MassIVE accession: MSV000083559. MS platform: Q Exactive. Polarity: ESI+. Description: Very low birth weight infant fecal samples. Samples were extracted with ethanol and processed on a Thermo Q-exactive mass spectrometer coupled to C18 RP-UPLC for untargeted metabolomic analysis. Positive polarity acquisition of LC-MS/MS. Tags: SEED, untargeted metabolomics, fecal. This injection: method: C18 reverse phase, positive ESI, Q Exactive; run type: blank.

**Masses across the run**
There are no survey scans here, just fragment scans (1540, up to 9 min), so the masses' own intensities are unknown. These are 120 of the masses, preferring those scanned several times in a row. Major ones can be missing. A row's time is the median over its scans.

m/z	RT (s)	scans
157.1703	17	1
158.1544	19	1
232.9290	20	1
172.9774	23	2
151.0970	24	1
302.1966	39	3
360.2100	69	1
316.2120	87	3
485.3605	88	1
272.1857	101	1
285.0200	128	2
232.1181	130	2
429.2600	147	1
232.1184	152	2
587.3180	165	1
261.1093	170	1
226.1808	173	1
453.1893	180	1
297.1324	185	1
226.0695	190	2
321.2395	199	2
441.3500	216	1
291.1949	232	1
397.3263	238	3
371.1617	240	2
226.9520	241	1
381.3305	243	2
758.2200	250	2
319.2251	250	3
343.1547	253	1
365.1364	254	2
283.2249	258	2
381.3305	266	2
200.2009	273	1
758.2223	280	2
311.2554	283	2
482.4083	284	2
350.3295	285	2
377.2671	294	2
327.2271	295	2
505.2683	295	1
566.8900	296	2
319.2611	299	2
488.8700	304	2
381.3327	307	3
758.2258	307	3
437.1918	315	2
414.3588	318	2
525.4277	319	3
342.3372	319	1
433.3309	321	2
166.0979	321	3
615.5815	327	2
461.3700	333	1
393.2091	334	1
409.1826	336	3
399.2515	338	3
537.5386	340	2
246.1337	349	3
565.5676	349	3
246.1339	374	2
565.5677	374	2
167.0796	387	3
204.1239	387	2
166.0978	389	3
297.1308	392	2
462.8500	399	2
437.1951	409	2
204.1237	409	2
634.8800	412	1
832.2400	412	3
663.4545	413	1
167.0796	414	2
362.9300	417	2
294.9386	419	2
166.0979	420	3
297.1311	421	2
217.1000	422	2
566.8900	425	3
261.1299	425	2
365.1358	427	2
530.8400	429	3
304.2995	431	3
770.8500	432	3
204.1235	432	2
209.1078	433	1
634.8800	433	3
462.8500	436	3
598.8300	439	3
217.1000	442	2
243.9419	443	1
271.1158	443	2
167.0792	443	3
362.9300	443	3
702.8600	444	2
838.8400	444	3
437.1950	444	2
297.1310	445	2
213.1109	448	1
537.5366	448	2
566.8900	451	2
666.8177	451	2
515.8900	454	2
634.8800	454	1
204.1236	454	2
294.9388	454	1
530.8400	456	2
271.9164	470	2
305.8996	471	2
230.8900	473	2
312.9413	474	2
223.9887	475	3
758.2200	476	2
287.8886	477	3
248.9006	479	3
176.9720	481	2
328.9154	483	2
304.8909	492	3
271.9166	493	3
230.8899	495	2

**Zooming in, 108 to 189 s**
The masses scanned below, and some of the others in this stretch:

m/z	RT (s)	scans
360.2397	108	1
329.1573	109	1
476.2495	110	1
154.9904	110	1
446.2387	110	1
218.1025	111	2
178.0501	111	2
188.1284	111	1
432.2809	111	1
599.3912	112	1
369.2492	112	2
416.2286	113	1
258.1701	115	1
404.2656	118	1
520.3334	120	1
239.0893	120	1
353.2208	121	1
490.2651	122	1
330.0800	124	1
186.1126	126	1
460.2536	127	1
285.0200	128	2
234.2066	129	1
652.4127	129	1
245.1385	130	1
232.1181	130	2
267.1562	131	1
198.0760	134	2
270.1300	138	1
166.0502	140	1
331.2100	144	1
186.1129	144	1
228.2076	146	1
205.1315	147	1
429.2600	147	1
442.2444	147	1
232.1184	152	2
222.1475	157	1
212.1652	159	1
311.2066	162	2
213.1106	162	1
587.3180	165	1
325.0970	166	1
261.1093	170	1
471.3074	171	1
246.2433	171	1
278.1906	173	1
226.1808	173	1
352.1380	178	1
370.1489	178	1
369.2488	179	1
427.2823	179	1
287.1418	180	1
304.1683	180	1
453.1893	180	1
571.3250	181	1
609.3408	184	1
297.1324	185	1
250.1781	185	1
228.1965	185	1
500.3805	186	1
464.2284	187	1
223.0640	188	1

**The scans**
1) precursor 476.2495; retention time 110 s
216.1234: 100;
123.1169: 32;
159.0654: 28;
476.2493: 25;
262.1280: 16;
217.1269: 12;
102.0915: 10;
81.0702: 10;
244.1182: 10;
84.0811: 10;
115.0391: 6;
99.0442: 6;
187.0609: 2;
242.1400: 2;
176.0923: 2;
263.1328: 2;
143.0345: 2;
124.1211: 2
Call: Ranked ion formulas (unconfirmed): C22H38NO10+, score 0.80. Assuming C22H38NO10+: fragment formulas: 262.1280 C11H20NO6+, 244.1182 C11H18NO5+, 216.1234 C10H18NO4+, 159.0654 C7H11O4+, 123.1169 C9H15+, 115.0391 C5H7O3+, 99.0442 C5H7O2+, 81.0702 C6H9+. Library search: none.

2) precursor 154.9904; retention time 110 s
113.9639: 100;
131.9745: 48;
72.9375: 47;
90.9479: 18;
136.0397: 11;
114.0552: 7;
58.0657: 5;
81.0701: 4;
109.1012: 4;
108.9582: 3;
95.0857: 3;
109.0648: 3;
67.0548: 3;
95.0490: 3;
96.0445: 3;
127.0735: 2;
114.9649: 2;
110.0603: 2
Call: Reads as inorganic or metal-containing ion. Confidence 0.80.

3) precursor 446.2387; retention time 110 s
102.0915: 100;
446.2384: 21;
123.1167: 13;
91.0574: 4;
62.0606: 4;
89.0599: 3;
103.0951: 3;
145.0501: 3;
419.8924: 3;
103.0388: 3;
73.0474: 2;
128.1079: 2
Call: Best ion formula, uncertain: C21H36NO9+. Confidence 0.52.
Peak assignments:
- m/z 102.0915 C5H12NO+
- m/z 123.1167 C9H15+
- m/z 446.2384 C21H36NO9+ (precursor)
Structure candidates for C21H35NO9 [M+H]+, most likely first:
- CC1(C)CC(OC(=O)CCC(=O)OCCOC(=O)CCC(=O)O)CC(C)(C)N1CCO (in silico) (0.21)
- other (0.79)

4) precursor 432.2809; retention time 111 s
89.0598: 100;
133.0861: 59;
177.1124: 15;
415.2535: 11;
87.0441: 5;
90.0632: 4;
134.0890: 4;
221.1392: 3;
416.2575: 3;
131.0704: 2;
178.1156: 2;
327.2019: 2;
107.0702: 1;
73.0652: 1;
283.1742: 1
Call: Likely Nonaethylene glycol, OCCOCCOCCOCCOCCOCCOCCOCCOCCO (C18H38O10, [M+NH4]+). Confidence 0.88. Likely class: Organooxygen compounds.
Peak assignments:
- m/z 87.0441 C4H7O2+
- m/z 89.0598 C4H9O2+ from *CCOCCO
- m/z 133.0861 C6H13O3+ from *CCOCCOCCO
- m/z 177.1124 C8H17O4+ from *CCOCCOCCOCCO
- m/z 415.2535 C18H39O10+ (NH3 lost)
Structure candidates for C18H38O10 [M+NH4]+, most likely first:
- Nonaethylene glycol, OCCOCCOCCOCCOCCOCCOCCOCCOCCO (0.88)
- other (0.12)

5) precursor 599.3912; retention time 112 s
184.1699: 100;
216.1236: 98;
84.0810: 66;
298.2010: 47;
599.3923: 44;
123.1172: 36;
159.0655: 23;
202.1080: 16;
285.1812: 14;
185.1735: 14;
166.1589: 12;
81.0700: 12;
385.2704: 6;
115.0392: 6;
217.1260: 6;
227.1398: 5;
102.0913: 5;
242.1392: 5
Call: Best ion formula, uncertain: C31H55N2O9+. Confidence 0.67.
Peak assignments:
- m/z 81.0700 C6H9+
- m/z 84.0810 C5H10N+
- m/z 102.0913 C5H12NO+
- m/z 115.0392 C5H7O3+
- m/z 123.1172 C9H15+
- m/z 159.0655 C7H11O4+
- m/z 166.1589 C11H20N+
- m/z 184.1699 C11H22NO+
- m/z 202.1080 C9H16NO4+
- m/z 216.1236 C10H18NO4+
- m/z 227.1398 C11H19N2O3+
- m/z 242.1392 C12H20NO4+
- m/z 285.1812 C14H25N2O4+
- m/z 298.2010 C16H28NO4+
- m/z 385.2704 C20H37N2O5+
- m/z 599.3923 C31H55N2O9+ (precursor)

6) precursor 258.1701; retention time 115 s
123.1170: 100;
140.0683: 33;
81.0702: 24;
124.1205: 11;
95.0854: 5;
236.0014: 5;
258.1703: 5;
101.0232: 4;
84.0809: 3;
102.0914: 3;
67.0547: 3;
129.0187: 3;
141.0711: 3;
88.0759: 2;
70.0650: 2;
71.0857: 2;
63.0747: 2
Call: Likely formula C13H20O4 ([M+NH4]+, ion C13H24NO4+). Confidence 0.79.
Peak assignments:
- m/z 81.0702 C6H9+
- m/z 95.0854 C7H11+
- m/z 123.1170 C9H15+
- m/z 258.1703 C13H24NO4+ (precursor)

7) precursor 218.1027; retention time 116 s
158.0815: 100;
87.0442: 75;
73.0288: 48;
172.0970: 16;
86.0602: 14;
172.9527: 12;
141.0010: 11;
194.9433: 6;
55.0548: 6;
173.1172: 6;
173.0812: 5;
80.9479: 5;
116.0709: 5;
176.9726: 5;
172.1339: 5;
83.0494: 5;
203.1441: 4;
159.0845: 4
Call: Likely formula C9H15NO5 ([M+H]+, ion C9H16NO5+). Confidence 0.89. Likely class: Carboxylic acids and derivatives.
Peak assignments:
- m/z 55.0548 C4H7+
- m/z 73.0288 C3H5O2+
- m/z 83.0494 C5H7O+
- m/z 86.0602 C4H8NO+
- m/z 87.0442 C4H7O2+
- m/z 116.0709 C5H10NO2+
- m/z 158.0815 C7H12NO3+ (C2H4O2 lost)
- m/z 172.0970 C8H14NO3+ (CH2O2 lost)
- m/z 173.0812 C8H13O4+ (CH3NO lost)

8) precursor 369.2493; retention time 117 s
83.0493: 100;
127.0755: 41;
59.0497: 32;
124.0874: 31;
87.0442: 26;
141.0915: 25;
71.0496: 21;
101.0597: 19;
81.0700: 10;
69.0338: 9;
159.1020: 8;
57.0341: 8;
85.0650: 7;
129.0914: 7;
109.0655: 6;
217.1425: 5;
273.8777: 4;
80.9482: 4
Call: Best ion formula, uncertain: C17H37O8+. Confidence 0.58.
Peak assignments:
- m/z 57.0341 C3H5O+
- m/z 59.0497 C3H7O+
- m/z 69.0338 C4H5O+
- m/z 71.0496 C4H7O+
- m/z 81.0700 C6H9+
- m/z 83.0493 C5H7O+
- m/z 85.0650 C5H9O+
- m/z 87.0442 C4H7O2+
- m/z 101.0597 C5H9O2+
- m/z 109.0655 C7H9O+
- m/z 127.0755 C7H11O2+
- m/z 129.0914 C7H13O2+
- m/z 141.0915 C8H13O2+
- m/z 159.1020 C8H15O3+
Structure candidates for C17H36O8 [M+H]+, most likely first:
- OCCCOCC(COCCCO)(COCCCO)COCCCO (0.13)
- pentaerythritol propoxylate (5/4 PO/OH), CC(O)COCC(COCC(C)O)(COCC(C)O)COCC(C)O (0.13)
- other (0.74)

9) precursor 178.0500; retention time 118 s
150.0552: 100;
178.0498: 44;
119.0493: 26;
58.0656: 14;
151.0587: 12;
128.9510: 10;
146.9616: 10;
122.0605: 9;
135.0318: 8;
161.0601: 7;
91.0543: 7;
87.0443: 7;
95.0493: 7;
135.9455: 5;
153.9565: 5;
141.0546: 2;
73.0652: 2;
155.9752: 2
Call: Likely formula C9H7NO3 ([M+H]+, ion C9H8NO3+). Confidence 0.88.
Peak assignments:
- m/z 91.0543 C7H7+ (C2HNO3 lost)
- m/z 95.0493 C6H7O+ (C3HNO2 lost)
- m/z 119.0493 C8H7O+ (CHNO2 lost)
- m/z 122.0605 C7H8NO+ (C2O2 lost)
- m/z 150.0552 C8H8NO2+ (CO lost)
- m/z 178.0498 C9H8NO3+ (precursor)

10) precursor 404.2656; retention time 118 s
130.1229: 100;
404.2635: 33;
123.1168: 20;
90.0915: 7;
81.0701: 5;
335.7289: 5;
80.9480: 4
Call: Best ion formula, uncertain: C20H38NO7+. Confidence 0.61.
Peak assignments:
- m/z 81.0701 C6H9+
- m/z 90.0915 C4H12NO+
- m/z 123.1168 C9H15+
- m/z 130.1229 C7H16NO+
- m/z 404.2635 C20H38NO7+ (precursor)

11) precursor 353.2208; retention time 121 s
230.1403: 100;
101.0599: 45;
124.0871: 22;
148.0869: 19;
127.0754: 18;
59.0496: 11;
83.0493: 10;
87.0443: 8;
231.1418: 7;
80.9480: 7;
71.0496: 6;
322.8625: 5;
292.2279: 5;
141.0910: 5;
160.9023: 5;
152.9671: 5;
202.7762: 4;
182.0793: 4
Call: Fragments with one fitting formula: 148.0869 C8H10N3+, 124.0871 C6H10N3+, 101.0599 C5H9O2+, 87.0443 C4H7O2+, 83.0493 C5H7O+, 71.0496 C4H7O+, 59.0496 C3H7O+. No formula scored well. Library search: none.

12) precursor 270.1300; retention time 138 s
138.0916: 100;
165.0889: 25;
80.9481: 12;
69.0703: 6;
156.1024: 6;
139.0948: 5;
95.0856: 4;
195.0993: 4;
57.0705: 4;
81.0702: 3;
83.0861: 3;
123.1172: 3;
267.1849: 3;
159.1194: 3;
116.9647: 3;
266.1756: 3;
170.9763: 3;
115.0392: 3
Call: Fragments with one fitting formula: 156.1024 C8H14NO2+, 69.0703 C5H9+. No formula scored well. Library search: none.

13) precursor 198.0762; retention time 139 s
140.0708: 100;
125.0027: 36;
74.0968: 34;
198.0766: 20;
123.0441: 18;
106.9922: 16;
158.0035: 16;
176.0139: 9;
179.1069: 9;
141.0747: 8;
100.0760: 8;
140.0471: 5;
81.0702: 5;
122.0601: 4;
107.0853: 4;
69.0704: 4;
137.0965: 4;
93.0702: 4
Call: Likely formula C9H11NO4 ([M+H]+, ion C9H12NO4+). Confidence 0.78.
Peak assignments:
- m/z 81.0702 C6H9+
- m/z 100.0760 C5H10NO+ (C4H2O3 lost)
- m/z 107.0853 C8H11+ (CHNO4 lost)
- m/z 122.0601 C7H8NO+ (C2H4O3 lost)
- m/z 123.0441 C7H7O2+ (C2H5NO2 lost)
- m/z 140.0708 C7H10NO2+ (C2H2O2 lost)
- m/z 198.0766 C9H12NO4+ (precursor)

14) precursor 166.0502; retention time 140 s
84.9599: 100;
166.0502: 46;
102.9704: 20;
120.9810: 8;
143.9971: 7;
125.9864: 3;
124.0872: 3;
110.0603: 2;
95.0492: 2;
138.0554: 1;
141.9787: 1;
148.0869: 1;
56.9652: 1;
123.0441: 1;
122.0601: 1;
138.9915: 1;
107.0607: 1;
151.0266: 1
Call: Reads as calcium adduct ion (CaC2H12N3O3+). Confidence 0.59.

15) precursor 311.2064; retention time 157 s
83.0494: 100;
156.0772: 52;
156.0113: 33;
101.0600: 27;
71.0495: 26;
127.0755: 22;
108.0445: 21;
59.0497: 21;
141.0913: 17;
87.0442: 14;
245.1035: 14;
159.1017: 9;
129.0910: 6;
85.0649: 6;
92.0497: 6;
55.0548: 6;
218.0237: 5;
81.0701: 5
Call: Best ion formula, uncertain: C14H31O7+. Confidence 0.64.
Peak assignments:
- m/z 55.0548 C4H7+
- m/z 59.0497 C3H7O+
- m/z 71.0495 C4H7O+
- m/z 81.0701 C6H9+
- m/z 83.0494 C5H7O+
- m/z 85.0649 C5H9O+
- m/z 87.0442 C4H7O2+
- m/z 101.0600 C5H9O2+
- m/z 127.0755 C7H11O2+
- m/z 129.0910 C7H13O2+
- m/z 141.0913 C8H13O2+
- m/z 159.1017 C8H15O3+
Structure candidates for C14H30O7 [M+H]+, most likely first:
- CC(O)COCC(CO)(COCC(C)O)COCC(C)O (0.15)
- other (0.85)

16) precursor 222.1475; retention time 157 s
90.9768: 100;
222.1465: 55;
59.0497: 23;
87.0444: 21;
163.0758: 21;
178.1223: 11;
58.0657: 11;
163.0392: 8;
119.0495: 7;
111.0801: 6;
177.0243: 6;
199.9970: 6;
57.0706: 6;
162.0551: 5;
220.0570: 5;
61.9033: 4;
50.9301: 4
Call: Fragments with one fitting formula: 87.0444 C4H7O2+, 59.0497 C3H7O+, 58.0657 C3H8N+, 57.0706 C4H9+. No formula scored well. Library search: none.

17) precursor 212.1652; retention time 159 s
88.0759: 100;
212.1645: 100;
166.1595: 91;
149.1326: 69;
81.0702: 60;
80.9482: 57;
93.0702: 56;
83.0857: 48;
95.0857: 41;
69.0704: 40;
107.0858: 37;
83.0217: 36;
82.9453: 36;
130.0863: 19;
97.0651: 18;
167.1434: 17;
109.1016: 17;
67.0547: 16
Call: Composition C12H22NO2+; not identified further. Confidence 1.00.
Peak assignments:
- m/z 67.0547 C5H7+
- m/z 69.0704 C5H9+
- m/z 81.0702 C6H9+
- m/z 83.0857 C6H11+
- m/z 88.0759 C4H10NO+
- m/z 93.0702 C7H9+
- m/z 95.0857 C7H11+
- m/z 97.0651 C6H9O+
- m/z 107.0858 C8H11+
- m/z 109.1016 C8H13+
- m/z 130.0863 C6H12NO2+ (C6H10 lost)
- m/z 149.1326 C11H17+ (CH5NO2 lost)
- m/z 166.1595 C11H20N+ (CH2O2 lost)
- m/z 167.1434 C11H19O+ (CH3NO lost)
- m/z 212.1645 C12H22NO2+ (precursor)

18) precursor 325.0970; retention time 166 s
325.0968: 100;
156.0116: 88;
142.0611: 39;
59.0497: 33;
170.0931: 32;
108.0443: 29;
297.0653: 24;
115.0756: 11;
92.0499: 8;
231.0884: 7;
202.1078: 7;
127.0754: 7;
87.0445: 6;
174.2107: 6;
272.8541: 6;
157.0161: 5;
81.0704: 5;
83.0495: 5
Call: Likely formula C13H16N4O4S ([M+H]+, ion C13H17N4O4S+). Confidence 0.96. Likely class: Benzene and substituted derivatives.
Peak assignments:
- m/z 59.0497 C3H7O+
- m/z 81.0704 C6H9+
- m/z 83.0495 C5H7O+
- m/z 87.0445 C4H7O2+
- m/z 92.0499 C6H6N+
- m/z 108.0443 C6H6NO+
- m/z 115.0756 C6H11O2+
- m/z 127.0754 C7H11O2+
- m/z 142.0611 C5H8N3O2+
- m/z 156.0116 C6H6NO2S+
- m/z 170.0931 C7H12N3O2+
- m/z 231.0884 C11H11N4O2+ (C2H6O2S lost)
- m/z 297.0653 C11H13N4O4S+ (C2H4 lost)
- m/z 325.0968 C13H17N4O4S+ (precursor)
Structure candidates for C13H16N4O4S [M+H]+, most likely first:
- CCOc1nc(NS(=O)(=O)c2ccc(N)cc2)cc(OC)n1 (in silico) (0.09)
- CCOc1cc(NS(=O)(=O)c2ccc(N)cc2)nc(OC)n1 (in silico) (0.05)
- CCOc1cc(OC)nc(NS(=O)(=O)c2ccc(N)cc2)n1 (in silico) (0.03)
- other (0.83)

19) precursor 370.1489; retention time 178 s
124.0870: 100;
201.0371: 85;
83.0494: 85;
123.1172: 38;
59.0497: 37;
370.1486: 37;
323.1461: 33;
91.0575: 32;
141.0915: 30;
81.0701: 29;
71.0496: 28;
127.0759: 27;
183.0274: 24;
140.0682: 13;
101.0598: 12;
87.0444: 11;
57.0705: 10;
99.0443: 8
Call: Fragments with one fitting formula: 141.0915 C8H13O2+, 127.0759 C7H11O2+, 124.0870 C6H10N3+, 123.1172 C9H15+, 99.0443 C5H7O2+, 87.0444 C4H7O2+, 83.0494 C5H7O+, 81.0701 C6H9+, 71.0496 C4H7O+, 59.0497 C3H7O+, 57.0705 C4H9+. No formula scored well. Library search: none.

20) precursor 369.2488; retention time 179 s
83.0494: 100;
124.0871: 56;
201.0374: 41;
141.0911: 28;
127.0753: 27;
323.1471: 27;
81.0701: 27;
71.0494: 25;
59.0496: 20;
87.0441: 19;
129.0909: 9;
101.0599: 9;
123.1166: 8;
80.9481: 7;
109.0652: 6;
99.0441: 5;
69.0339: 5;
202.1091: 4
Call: Fragments with one fitting formula: 124.0871 C6H10N3+, 123.1166 C9H15+, 109.0652 C7H9O+, 101.0599 C5H9O2+, 87.0441 C4H7O2+, 83.0494 C5H7O+, 81.0701 C6H9+, 71.0494 C4H7O+, 59.0496 C3H7O+. No formula scored well. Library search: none.

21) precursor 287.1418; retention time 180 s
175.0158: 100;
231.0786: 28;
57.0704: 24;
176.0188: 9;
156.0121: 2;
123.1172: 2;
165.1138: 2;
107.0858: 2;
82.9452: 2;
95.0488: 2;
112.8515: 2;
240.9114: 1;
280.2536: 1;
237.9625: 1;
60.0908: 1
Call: Likely formula C14H23O4P ([M+H]+, ion C14H24O4P+). Confidence 0.98.
Peak assignments:
- m/z 57.0704 C4H9+
- m/z 175.0158 C6H8O4P+
- m/z 231.0786 C10H16O4P+ (C4H8 lost)

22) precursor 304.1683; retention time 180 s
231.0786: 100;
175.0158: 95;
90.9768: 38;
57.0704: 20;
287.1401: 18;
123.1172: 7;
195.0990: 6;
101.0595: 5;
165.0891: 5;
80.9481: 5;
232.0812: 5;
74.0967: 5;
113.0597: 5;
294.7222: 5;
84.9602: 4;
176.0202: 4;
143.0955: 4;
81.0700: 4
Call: Elutes with scan 21, and the two masses fit one molecule, C14H23O4P, as [M+H]+ there and [M+NH4]+ here. The ion is then C14H27NO4P+.
Peak assignments:
- m/z 57.0704 C4H9+
- m/z 123.1172 C9H15+
- m/z 175.0158 C6H8O4P+
- m/z 231.0786 C10H16O4P+ (C4H11N lost)
- m/z 287.1401 C14H24O4P+ (NH3 lost)
Structure candidates for C14H23O4P [M+NH4]+, most likely first:
- dibutyl phenyl phosphate, CCCCOP(=O)(OCCCC)Oc1ccccc1 (0.10)
- (2,4-ditert-butylphenyl) dihydrogen phosphate, CC(C)(C)c1ccc(OP(=O)(O)O)c(C(C)(C)C)c1 (0.09)
- (3,5-ditert-butylphenyl) dihydrogen phosphate, CC(C)(C)c1cc(OP(=O)(O)O)cc(C(C)(C)C)c1 (0.05)
- other (0.76)

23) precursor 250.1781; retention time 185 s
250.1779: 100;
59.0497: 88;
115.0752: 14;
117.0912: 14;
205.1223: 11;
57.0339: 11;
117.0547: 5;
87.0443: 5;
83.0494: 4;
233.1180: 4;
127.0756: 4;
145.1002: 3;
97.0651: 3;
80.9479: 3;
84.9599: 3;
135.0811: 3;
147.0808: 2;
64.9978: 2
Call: Composition C13H25NNaO2+; not identified further. This ion alone may not settle the call. Confidence 0.98.
Peak assignments:
- m/z 57.0339 C3H5O+
- m/z 59.0497 C3H7O+
- m/z 83.0494 C5H7O+
- m/z 87.0443 C4H7O2+
- m/z 115.0752 C6H11O2+
- m/z 117.0912 C6H13O2+
- m/z 127.0756 C7H11O2+
- m/z 250.1779 C13H25NNaO2+ (precursor)

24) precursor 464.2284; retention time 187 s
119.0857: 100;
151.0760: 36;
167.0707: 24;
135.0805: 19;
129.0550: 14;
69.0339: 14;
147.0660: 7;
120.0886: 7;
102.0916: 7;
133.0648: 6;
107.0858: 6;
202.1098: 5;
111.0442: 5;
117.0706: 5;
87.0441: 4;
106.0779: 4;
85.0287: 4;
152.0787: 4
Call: Likely formula C24H30O8 ([M+NH4]+, ion C24H34NO8+). Confidence 0.92.
Peak assignments:
- m/z 69.0339 C4H5O+
- m/z 107.0858 C8H11+
- m/z 111.0442 C6H7O2+
- m/z 117.0706 C9H9+
- m/z 119.0857 C9H11+
- m/z 129.0550 C6H9O3+
- m/z 133.0648 C9H9O+
- m/z 135.0805 C9H11O+
- m/z 147.0660 C6H11O4+
- m/z 151.0760 C9H11O2+
- m/z 167.0707 C9H11O3+
Structure candidates for C24H30O8 [M+NH4]+, most likely first:
- COc1ccc(C2OCC3OC(c4ccc(C)c(C)c4)OC(C(O)CO)C3O2)cc1OC (0.16)
- COc1ccc(C2OC3COC(c4ccc(C)c(C)c4)OC3C(C(O)CO)O2)cc1OC (0.03)
- other (0.81)

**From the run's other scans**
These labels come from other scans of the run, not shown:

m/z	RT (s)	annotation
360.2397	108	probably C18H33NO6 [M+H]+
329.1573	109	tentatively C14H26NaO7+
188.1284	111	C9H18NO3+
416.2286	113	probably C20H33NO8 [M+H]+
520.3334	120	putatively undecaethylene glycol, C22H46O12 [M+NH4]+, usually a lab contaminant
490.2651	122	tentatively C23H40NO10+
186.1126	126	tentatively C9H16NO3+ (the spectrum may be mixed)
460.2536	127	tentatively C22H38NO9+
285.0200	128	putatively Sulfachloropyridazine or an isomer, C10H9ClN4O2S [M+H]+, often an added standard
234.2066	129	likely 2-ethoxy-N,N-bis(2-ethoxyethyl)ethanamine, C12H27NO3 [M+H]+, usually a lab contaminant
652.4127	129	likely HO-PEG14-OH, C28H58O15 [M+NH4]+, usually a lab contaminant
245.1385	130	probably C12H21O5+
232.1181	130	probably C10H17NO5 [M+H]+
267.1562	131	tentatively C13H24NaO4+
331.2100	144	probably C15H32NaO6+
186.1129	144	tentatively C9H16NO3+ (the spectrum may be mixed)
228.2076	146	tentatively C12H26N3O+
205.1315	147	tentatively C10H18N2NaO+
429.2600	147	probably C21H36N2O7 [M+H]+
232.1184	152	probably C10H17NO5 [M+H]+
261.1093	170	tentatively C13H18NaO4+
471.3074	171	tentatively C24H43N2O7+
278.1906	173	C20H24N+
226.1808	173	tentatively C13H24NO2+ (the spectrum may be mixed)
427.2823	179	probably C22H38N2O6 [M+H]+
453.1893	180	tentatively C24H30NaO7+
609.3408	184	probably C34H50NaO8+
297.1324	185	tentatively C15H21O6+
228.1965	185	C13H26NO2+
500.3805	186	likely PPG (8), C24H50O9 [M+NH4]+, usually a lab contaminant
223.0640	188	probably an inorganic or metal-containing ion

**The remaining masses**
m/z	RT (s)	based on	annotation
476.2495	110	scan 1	no label
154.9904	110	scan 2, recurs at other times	probably an inorganic or metal-containing ion (perhaps background, or a peak's tail)
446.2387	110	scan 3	tentatively C21H36NO9+
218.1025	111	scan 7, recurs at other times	probably C9H15NO5 [M+H]+ (perhaps background, or a peak's tail)
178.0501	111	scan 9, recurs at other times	probably C9H7NO3 [M+H]+ (perhaps background, or a peak's tail)
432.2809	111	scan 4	likely Nonaethylene glycol, C18H38O10 [M+NH4]+, usually a lab contaminant
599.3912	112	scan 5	tentatively C31H55N2O9+
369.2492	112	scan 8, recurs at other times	tentatively C17H37O8+ (perhaps background, or a peak's tail)
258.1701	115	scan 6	probably C13H20O4 [M+NH4]+
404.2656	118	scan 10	tentatively C20H38NO7+
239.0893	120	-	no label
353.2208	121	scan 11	no label
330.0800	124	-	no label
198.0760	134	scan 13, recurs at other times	probably C9H11NO4 [M+H]+ (perhaps background, or a peak's tail)
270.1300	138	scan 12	no label
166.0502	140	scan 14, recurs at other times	probably a calcium adduct ion (perhaps background, or a peak's tail)
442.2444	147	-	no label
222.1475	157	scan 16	no label
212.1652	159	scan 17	C12H22NO2+
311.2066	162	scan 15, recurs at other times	tentatively C14H31O7+ (perhaps background, or a peak's tail)
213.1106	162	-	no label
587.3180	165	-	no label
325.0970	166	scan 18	probably C13H16N4O4S [M+H]+
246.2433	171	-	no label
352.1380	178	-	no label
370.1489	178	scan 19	no label
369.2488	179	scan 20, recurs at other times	no label (perhaps background, or a peak's tail)
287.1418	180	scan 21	probably C14H23O4P [M+H]+
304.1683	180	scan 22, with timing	probably [M+NH4]+ of the molecule that gives 287.1418 (C14H23O4P)
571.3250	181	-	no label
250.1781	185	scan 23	probably C13H25NNaO2+
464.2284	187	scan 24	probably C24H30O8 [M+NH4]+

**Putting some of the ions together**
- At 180 s, 2 masses probably come from one molecule, C14H23O4P: 287.1418 [M+H]+ and 304.1683 [M+NH4]+.